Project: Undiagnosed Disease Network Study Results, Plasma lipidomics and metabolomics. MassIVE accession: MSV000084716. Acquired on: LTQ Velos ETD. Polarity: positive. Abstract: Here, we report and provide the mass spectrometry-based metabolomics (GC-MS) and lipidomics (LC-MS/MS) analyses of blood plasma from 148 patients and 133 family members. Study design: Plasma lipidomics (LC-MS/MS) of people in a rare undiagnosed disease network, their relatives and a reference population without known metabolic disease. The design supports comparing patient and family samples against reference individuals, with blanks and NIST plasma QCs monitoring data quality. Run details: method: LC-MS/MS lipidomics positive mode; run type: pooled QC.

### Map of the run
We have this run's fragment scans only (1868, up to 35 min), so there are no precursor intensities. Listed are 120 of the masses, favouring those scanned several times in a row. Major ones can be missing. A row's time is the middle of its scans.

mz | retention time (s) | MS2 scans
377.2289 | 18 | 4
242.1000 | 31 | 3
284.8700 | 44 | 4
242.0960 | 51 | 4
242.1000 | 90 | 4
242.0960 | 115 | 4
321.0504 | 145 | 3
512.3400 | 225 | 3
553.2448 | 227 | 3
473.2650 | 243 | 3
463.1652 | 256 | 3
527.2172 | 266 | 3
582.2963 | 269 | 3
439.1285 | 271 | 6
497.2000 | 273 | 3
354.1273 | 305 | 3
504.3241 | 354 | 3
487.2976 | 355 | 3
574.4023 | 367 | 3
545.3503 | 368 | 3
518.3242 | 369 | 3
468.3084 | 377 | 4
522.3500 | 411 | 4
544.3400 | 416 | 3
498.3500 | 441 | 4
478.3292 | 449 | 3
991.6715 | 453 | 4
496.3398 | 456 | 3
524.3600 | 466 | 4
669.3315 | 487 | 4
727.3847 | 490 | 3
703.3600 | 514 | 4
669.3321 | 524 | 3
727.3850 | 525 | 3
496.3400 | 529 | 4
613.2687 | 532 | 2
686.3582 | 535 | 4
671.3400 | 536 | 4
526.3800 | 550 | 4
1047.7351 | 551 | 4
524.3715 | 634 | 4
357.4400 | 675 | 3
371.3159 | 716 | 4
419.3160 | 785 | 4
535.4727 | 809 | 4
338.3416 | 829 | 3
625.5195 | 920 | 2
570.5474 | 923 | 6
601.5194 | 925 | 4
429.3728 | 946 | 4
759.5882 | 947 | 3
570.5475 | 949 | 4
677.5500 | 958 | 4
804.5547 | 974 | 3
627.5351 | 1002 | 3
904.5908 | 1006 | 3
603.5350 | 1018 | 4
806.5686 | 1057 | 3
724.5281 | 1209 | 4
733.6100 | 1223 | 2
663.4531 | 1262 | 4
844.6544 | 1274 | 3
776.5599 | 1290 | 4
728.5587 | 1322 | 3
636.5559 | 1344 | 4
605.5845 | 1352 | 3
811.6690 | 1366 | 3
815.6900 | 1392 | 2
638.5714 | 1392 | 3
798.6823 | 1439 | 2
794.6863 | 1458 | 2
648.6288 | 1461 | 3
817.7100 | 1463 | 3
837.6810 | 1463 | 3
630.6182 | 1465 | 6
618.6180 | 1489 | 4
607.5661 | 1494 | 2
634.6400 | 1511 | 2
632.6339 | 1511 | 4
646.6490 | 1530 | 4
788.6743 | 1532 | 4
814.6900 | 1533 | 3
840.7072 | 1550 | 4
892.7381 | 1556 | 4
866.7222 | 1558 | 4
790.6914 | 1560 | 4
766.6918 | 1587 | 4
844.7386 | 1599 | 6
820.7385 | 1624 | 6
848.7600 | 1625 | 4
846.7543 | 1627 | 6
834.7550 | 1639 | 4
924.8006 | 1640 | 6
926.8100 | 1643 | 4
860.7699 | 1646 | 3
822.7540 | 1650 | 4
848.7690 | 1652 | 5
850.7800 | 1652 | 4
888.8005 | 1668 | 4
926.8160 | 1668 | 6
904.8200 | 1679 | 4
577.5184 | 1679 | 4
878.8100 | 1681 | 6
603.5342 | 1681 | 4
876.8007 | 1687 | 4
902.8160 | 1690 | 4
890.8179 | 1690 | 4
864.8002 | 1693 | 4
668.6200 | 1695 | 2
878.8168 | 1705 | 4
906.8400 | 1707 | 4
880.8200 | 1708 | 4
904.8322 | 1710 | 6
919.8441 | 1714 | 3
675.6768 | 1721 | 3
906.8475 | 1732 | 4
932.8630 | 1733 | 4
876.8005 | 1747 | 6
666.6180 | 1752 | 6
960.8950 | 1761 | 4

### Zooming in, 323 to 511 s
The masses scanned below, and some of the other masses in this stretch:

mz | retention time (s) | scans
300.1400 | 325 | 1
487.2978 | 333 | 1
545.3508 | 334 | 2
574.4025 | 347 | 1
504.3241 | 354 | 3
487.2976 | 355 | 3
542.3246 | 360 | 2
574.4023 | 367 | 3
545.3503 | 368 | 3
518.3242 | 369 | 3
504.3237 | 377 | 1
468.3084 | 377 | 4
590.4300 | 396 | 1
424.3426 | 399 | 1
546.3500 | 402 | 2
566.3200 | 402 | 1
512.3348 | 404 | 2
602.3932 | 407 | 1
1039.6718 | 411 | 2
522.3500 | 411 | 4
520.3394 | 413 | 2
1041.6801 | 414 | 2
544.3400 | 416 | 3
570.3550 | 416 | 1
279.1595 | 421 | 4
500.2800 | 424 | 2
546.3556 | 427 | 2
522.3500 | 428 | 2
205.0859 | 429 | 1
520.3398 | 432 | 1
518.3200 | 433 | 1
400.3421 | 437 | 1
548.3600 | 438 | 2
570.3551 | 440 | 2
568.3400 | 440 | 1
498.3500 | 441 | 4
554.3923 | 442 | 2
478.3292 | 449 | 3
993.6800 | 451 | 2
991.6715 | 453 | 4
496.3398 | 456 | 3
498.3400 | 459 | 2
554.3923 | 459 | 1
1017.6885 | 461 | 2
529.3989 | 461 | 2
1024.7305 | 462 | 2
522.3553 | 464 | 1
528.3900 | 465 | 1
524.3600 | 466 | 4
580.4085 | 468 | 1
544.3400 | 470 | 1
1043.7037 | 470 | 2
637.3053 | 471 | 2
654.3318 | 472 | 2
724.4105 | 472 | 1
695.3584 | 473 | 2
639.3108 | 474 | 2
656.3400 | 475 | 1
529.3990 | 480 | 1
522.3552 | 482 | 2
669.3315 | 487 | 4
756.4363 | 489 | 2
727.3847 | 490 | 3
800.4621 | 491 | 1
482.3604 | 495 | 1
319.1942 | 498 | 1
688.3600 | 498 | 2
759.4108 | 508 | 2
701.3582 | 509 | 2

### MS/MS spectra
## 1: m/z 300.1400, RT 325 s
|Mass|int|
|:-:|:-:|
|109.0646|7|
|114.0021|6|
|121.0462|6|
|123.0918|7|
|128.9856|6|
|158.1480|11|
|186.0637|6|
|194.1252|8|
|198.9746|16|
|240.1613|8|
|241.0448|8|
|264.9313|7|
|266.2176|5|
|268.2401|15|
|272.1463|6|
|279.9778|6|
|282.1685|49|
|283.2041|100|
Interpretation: Low-mass fragments fit 109.0646 C7H9O+.

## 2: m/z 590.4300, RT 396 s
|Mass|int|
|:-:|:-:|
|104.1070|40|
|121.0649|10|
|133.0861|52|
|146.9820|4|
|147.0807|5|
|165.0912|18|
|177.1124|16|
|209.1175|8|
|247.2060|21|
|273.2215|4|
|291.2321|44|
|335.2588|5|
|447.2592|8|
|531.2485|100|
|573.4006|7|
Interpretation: Low-mass fragments fit 133.0861 C6H13O3+, 121.0649 C8H9O+, 104.1070 C5H14NO+. Often a marker: 133.0861 (polyethylene glycol unit), 104.1070 (choline); isomers are possible.

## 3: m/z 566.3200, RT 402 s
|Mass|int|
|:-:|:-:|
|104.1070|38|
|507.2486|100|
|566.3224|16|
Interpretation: Probably LPC 20:4, C28H50NO7P, as [M+Na]+.
Peak formulas, by exact mass:
- 104.1070: C5H14NO+
- 507.2486: C25H41NaO7P+ (C3H9N lost)
- 566.3224: C28H50NNaO7P+ precursor

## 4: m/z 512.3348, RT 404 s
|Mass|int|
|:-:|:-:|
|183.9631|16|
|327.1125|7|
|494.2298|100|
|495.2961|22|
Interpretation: Ion formula C24H51NO8P+; adduct and structure open. This scan alone may not settle the call. Some main peaks are unassigned, so the spectrum may be mixed.

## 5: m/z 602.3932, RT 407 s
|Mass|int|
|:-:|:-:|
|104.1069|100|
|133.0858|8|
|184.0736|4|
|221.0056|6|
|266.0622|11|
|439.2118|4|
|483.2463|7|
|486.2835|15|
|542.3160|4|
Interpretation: Low-mass fragments fit 133.0858 C6H13O3+, 104.1069 C5H14NO+. Often a marker: 104.1069 (choline); isomers are possible.

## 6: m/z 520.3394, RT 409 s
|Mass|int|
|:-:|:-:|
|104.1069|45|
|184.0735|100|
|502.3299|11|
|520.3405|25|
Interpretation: Fragments are those of a lysophosphatidylcholine. Mass fits LPC 18:2, C26H50NO7P, as [M+H]+. Double-bond position and branching are not determined.
Peak formulas, by exact mass:
- 104.1069: C5H14NO+
- 184.0735: C5H15NO4P+
- 502.3299: C26H49NO6P+ (H2O lost)
- 520.3405: C26H51NO7P+ precursor

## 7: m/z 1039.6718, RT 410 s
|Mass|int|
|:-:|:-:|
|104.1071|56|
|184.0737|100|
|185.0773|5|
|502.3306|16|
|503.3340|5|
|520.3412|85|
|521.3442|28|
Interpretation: Elutes with scan 6, and the two masses fit one molecule, C26H50NO7P, as [M+H]+ there and [2M+H]+ here. So this ion is probably C52H101N2O14P2+.
Peak formulas, by exact mass:
- 104.1071: C5H14NO+
- 184.0737: C5H15NO4P+

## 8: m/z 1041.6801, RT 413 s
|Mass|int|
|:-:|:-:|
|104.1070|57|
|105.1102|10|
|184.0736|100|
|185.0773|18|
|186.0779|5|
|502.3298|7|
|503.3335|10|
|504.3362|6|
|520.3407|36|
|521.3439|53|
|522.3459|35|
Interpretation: Best ion formula, uncertain: C52H101N2O14P2+. What was isolated is the M+2 isotope of that ion.

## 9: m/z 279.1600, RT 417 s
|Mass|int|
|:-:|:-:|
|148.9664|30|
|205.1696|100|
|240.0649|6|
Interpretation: Ion formula C16H23O4+; adduct and structure open. This scan alone may not settle the call. Some main peaks are unassigned, so the spectrum may be mixed.

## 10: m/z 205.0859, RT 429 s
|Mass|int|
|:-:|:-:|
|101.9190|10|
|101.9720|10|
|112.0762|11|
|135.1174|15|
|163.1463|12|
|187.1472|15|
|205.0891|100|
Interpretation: Best ion formula, uncertain: C12H13O3+. This scan alone may not settle the call.

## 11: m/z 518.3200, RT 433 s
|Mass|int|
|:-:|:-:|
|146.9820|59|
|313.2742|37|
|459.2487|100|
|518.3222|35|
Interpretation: A weak lead: LPC 16:0, C24H50NO7P, [M+Na]+.
Peak formulas, by exact mass:
- 146.9820: C2H5NaO4P+
- 313.2742: C19H37O3+
- 459.2487: C21H41NaO7P+ (C3H9N lost)
- 518.3222: C24H50NNaO7P+ precursor

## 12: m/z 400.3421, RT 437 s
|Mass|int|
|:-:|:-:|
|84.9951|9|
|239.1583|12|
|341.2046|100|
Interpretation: Ion formula C23H46NO4+; adduct and structure open. This scan alone may not settle the call. Some main peaks are unassigned, so the spectrum may be mixed.

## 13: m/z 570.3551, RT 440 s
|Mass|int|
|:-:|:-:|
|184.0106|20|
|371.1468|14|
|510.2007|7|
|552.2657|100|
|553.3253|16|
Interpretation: Ion formula C30H53NO7P+; adduct and structure open. This scan alone may not settle the call. Some main peaks are unassigned, so the spectrum may be mixed.

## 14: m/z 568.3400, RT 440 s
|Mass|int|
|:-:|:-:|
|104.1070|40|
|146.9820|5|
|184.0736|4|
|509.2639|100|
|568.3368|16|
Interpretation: Likely formula C28H52NO7P ([M+Na]+, ion C28H52NNaO7P+). Class: Glycerophospholipids.
Peak formulas, by exact mass:
- 104.1070: C5H14NO+
- 146.9820: C2H5NaO4P+
- 509.2639: C25H43NaO7P+ (C3H9N lost)
- 568.3368: C28H52NNaO7P+ precursor

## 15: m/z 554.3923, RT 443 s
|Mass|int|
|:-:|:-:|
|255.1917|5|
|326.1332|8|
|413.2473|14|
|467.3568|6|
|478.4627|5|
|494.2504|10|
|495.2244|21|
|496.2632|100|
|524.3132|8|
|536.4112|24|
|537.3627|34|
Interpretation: Best ion formula, uncertain: C26H57N3O7P+. This scan alone may not settle the call. Some main peaks are unassigned, so the spectrum may be mixed.

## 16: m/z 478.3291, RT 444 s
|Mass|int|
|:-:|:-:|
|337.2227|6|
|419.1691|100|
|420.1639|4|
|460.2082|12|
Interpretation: Ion formula C24H49NO6P+; adduct and structure open. This scan alone may not settle the call. Some main peaks are unassigned, so the spectrum may be mixed.

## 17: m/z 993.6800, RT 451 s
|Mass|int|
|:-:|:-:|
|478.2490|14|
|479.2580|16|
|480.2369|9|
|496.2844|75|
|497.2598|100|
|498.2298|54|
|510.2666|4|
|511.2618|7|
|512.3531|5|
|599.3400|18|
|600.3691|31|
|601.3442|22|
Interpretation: Best ion formula, uncertain: C48H101N2O14P2+. What was isolated is the M+2 isotope of that ion.

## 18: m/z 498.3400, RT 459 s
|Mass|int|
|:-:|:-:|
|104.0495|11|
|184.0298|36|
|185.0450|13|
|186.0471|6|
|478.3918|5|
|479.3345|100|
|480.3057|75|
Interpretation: Best ion formula, uncertain: C27H48NO7+. This scan alone may not settle the call.

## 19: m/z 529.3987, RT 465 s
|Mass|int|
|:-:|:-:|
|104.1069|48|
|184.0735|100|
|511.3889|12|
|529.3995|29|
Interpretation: Losses from the precursor: H2O to 511.3889. Low-mass fragments fit 104.1069 C5H14NO+. Often a marker: 104.1069 (choline); isomers are possible. Ranked ion formulas (unconfirmed): C25H58N2O7P+ 0.38.

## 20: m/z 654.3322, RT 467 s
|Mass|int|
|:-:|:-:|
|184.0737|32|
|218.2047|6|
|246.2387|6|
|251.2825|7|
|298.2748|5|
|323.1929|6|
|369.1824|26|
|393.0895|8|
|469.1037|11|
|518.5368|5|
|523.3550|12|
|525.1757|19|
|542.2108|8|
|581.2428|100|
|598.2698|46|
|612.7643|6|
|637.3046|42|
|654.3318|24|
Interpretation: Best ion formula, uncertain: C33H54NO8P2+. This scan alone may not settle the call.
Peak formulas, by exact mass:
- 184.0737: C5H15NO4P+
- 298.2748: C18H36NO2+
- 369.1824: C19H30O5P+
- 523.3550: C30H52O5P+
- 581.2428: C29H43O8P2+ (C4H11N lost)
- 598.2698: C29H46NO8P2+ (C4H8 lost)
- 637.3046: C33H51O8P2+ (NH3 lost)
- 654.3318: C33H54NO8P2+ precursor

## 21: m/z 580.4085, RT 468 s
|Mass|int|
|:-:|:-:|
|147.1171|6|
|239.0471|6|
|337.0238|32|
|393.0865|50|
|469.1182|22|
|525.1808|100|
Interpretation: Best ion formula, uncertain: C28H59N3O7P+. This scan alone may not settle the call. Some main peaks are unassigned, so the spectrum may be mixed.

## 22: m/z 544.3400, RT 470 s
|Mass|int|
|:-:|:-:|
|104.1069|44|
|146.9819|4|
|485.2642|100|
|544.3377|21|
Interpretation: Best ion formula, uncertain: C28H51NO7P+.

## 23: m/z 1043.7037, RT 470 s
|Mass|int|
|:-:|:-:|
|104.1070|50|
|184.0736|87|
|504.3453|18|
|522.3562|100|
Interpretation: Ion formula C52H105N2O14P2+; adduct and structure open. Class: Glycerophospholipids.
Peak formulas, by exact mass:
- 104.1070: C5H14NO+
- 184.0736: C5H15NO4P+

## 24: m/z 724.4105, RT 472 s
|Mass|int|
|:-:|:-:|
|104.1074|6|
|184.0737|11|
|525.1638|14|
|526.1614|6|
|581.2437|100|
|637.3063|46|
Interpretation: Low-mass fragments fit 104.1074 C5H14NO+. Ranked ion formulas (unconfirmed): C34H62NO15+ 0.39; C47H54N3O4+ 0.08.

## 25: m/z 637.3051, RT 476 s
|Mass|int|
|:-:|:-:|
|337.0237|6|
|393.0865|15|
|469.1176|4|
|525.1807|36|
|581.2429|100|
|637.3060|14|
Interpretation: Best ion formula, uncertain: C33H51O8P2+. This ion alone may not settle the call.
Peak formulas, by exact mass:
- 337.0237: C11H15O8P2+
- 393.0865: C15H23O8P2+
- 469.1176: C21H27O8P2+
- 525.1807: C25H35O8P2+
- 581.2429: C29H43O8P2+ (C4H8 lost)
- 637.3060: C33H51O8P2+ precursor

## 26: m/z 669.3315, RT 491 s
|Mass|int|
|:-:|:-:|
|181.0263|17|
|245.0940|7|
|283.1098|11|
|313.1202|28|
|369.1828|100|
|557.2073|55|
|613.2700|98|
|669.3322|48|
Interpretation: Losses from the precursor: C4H8 to 613.2700. Ranked ion formulas (unconfirmed): C41H46N2NaO5+ 0.11.

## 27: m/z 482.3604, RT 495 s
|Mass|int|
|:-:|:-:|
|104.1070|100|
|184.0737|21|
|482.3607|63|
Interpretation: Probably LPC O-16:0, C24H52NO6P, as [M+H]+.
Peak formulas, by exact mass:
- 104.1070: C5H14NO+
- 184.0737: C5H15NO4P+
- 482.3607: C24H53NO6P+ precursor

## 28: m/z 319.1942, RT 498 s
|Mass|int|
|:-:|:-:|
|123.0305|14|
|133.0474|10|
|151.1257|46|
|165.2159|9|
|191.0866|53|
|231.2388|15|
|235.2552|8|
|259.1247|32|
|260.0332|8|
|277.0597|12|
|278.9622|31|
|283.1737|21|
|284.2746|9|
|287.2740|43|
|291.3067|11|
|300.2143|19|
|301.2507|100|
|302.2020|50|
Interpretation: Best ion formula, uncertain: C15H28NO6+. What was isolated is the M+1 isotope of that ion.

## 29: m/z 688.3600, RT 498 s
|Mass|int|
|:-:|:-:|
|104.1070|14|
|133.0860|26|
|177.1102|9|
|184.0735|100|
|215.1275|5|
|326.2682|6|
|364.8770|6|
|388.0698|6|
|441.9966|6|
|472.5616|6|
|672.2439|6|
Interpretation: Low-mass fragments fit 133.0860 C6H13O3+, 104.1070 C5H14NO+. Often a marker: 133.0860 (polyethylene glycol unit); isomers are possible.

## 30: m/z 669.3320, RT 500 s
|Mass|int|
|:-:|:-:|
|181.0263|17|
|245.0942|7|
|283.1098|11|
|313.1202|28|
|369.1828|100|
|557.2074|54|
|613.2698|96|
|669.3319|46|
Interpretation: Losses from the precursor: C4H8 to 613.2698. Ranked ion formulas (unconfirmed): C41H46N2NaO5+ 0.13.

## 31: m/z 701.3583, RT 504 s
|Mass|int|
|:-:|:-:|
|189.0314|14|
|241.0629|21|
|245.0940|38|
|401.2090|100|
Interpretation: Best ion formula, uncertain: C35H59O10P2+.
Peak formulas, by exact mass:
- 189.0314: C7H10O4P+
- 241.0629: C11H14O4P+
- 245.0940: C11H18O4P+
- 401.2090: C20H34O6P+

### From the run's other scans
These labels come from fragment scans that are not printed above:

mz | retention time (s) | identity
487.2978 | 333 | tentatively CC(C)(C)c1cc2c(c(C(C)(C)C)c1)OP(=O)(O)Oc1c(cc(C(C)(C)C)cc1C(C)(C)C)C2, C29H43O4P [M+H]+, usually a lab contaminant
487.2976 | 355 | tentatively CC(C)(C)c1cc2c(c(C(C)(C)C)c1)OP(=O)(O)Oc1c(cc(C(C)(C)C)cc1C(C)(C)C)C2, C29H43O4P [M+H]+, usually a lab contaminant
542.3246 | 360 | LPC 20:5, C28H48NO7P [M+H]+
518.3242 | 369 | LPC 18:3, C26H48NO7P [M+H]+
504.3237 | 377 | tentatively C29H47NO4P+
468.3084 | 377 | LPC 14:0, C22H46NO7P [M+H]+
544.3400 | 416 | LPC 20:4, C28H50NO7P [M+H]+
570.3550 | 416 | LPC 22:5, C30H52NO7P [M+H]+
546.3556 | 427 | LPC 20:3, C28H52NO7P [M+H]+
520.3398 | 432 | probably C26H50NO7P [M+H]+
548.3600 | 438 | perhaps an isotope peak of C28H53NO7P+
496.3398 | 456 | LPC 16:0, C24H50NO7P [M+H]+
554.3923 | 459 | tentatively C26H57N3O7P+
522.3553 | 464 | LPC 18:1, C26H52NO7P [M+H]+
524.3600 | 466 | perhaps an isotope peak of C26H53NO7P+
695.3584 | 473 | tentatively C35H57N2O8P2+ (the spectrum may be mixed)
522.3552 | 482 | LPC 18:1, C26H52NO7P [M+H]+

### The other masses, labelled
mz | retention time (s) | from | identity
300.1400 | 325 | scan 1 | unlabelled
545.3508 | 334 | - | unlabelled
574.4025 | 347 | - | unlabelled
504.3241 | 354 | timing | probably [M+NH4]+ of the molecule that gives 487.2976 (C29H43O4P), usually a lab contaminant
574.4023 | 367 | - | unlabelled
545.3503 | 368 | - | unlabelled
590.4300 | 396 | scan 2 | unlabelled
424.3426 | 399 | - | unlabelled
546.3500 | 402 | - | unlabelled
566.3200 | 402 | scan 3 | likely LPC 20:4, C28H50NO7P [M+Na]+
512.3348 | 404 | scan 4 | probably C24H51NO8P+ (the spectrum may be mixed)
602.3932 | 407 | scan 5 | unlabelled
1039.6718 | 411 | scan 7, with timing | probably [2M+H]+ of the molecule that gives 520.3394 (LPC 18:2)
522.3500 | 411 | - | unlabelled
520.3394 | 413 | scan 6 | LPC 18:2, C26H50NO7P [M+H]+
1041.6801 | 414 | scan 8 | perhaps an isotope peak of C52H101N2O14P2+
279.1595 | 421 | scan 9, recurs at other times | probably C16H23O4+ (the spectrum may be mixed) (perhaps background, or a peak's tail)
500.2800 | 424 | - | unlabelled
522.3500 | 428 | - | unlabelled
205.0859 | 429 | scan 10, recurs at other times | tentatively C12H13O3+ (perhaps background, or a peak's tail)
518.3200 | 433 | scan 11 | tentatively LPC 16:0, C24H50NO7P [M+Na]+
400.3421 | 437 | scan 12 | probably C23H46NO4+ (the spectrum may be mixed)
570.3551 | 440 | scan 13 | probably C30H53NO7P+ (the spectrum may be mixed)
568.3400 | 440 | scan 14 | probably C28H52NO7P [M+Na]+
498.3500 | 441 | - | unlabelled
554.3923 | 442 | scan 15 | tentatively C26H57N3O7P+ (the spectrum may be mixed)
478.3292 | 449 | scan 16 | probably C24H49NO6P+ (the spectrum may be mixed)
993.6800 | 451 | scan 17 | perhaps an isotope peak of C48H101N2O14P2+
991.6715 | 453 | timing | probably [2M+H]+ of the molecule that gives 496.3398 (LPC 16:0)
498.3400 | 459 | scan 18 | tentatively C27H48NO7+
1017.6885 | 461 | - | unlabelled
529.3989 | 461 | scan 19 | unlabelled
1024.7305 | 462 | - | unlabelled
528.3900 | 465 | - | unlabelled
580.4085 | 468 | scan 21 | tentatively C28H59N3O7P+ (the spectrum may be mixed)
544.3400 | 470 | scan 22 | tentatively C28H51NO7P+
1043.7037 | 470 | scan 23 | C52H105N2O14P2+
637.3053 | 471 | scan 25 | tentatively C33H51O8P2+
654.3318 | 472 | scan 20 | tentatively C33H54NO8P2+
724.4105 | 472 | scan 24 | unlabelled
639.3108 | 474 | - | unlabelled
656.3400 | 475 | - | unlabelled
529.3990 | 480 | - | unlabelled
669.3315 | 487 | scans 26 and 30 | unlabelled
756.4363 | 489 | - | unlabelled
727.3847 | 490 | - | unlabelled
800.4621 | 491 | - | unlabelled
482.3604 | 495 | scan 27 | likely LPC O-16:0, C24H52NO6P [M+H]+
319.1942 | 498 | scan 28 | perhaps an isotope peak of C15H28NO6+
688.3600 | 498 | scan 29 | unlabelled
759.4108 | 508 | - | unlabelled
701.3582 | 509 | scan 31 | tentatively C35H59O10P2+

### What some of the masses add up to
- At 355 s, 2 masses probably come from one molecule, tentatively CC(C)(C)c1cc2c(c(C(C)(C)C)c1)OP(=O)(O)Oc1c(cc(C(C)(C)C)cc1C(C)(C)C)C2 (C29H43O4P), usually a lab contaminant: 487.2976 [M+H]+ and 504.3241 [M+NH4]+.
- At 413 s, 2 masses probably come from one molecule, LPC 18:2 (C26H50NO7P): 520.3394 [M+H]+ and 1039.6718 [2M+H]+.
- At 456 s, 2 masses probably come from one molecule, LPC 16:0 (C24H50NO7P): 496.3398 [M+H]+ and 991.6715 [2M+H]+.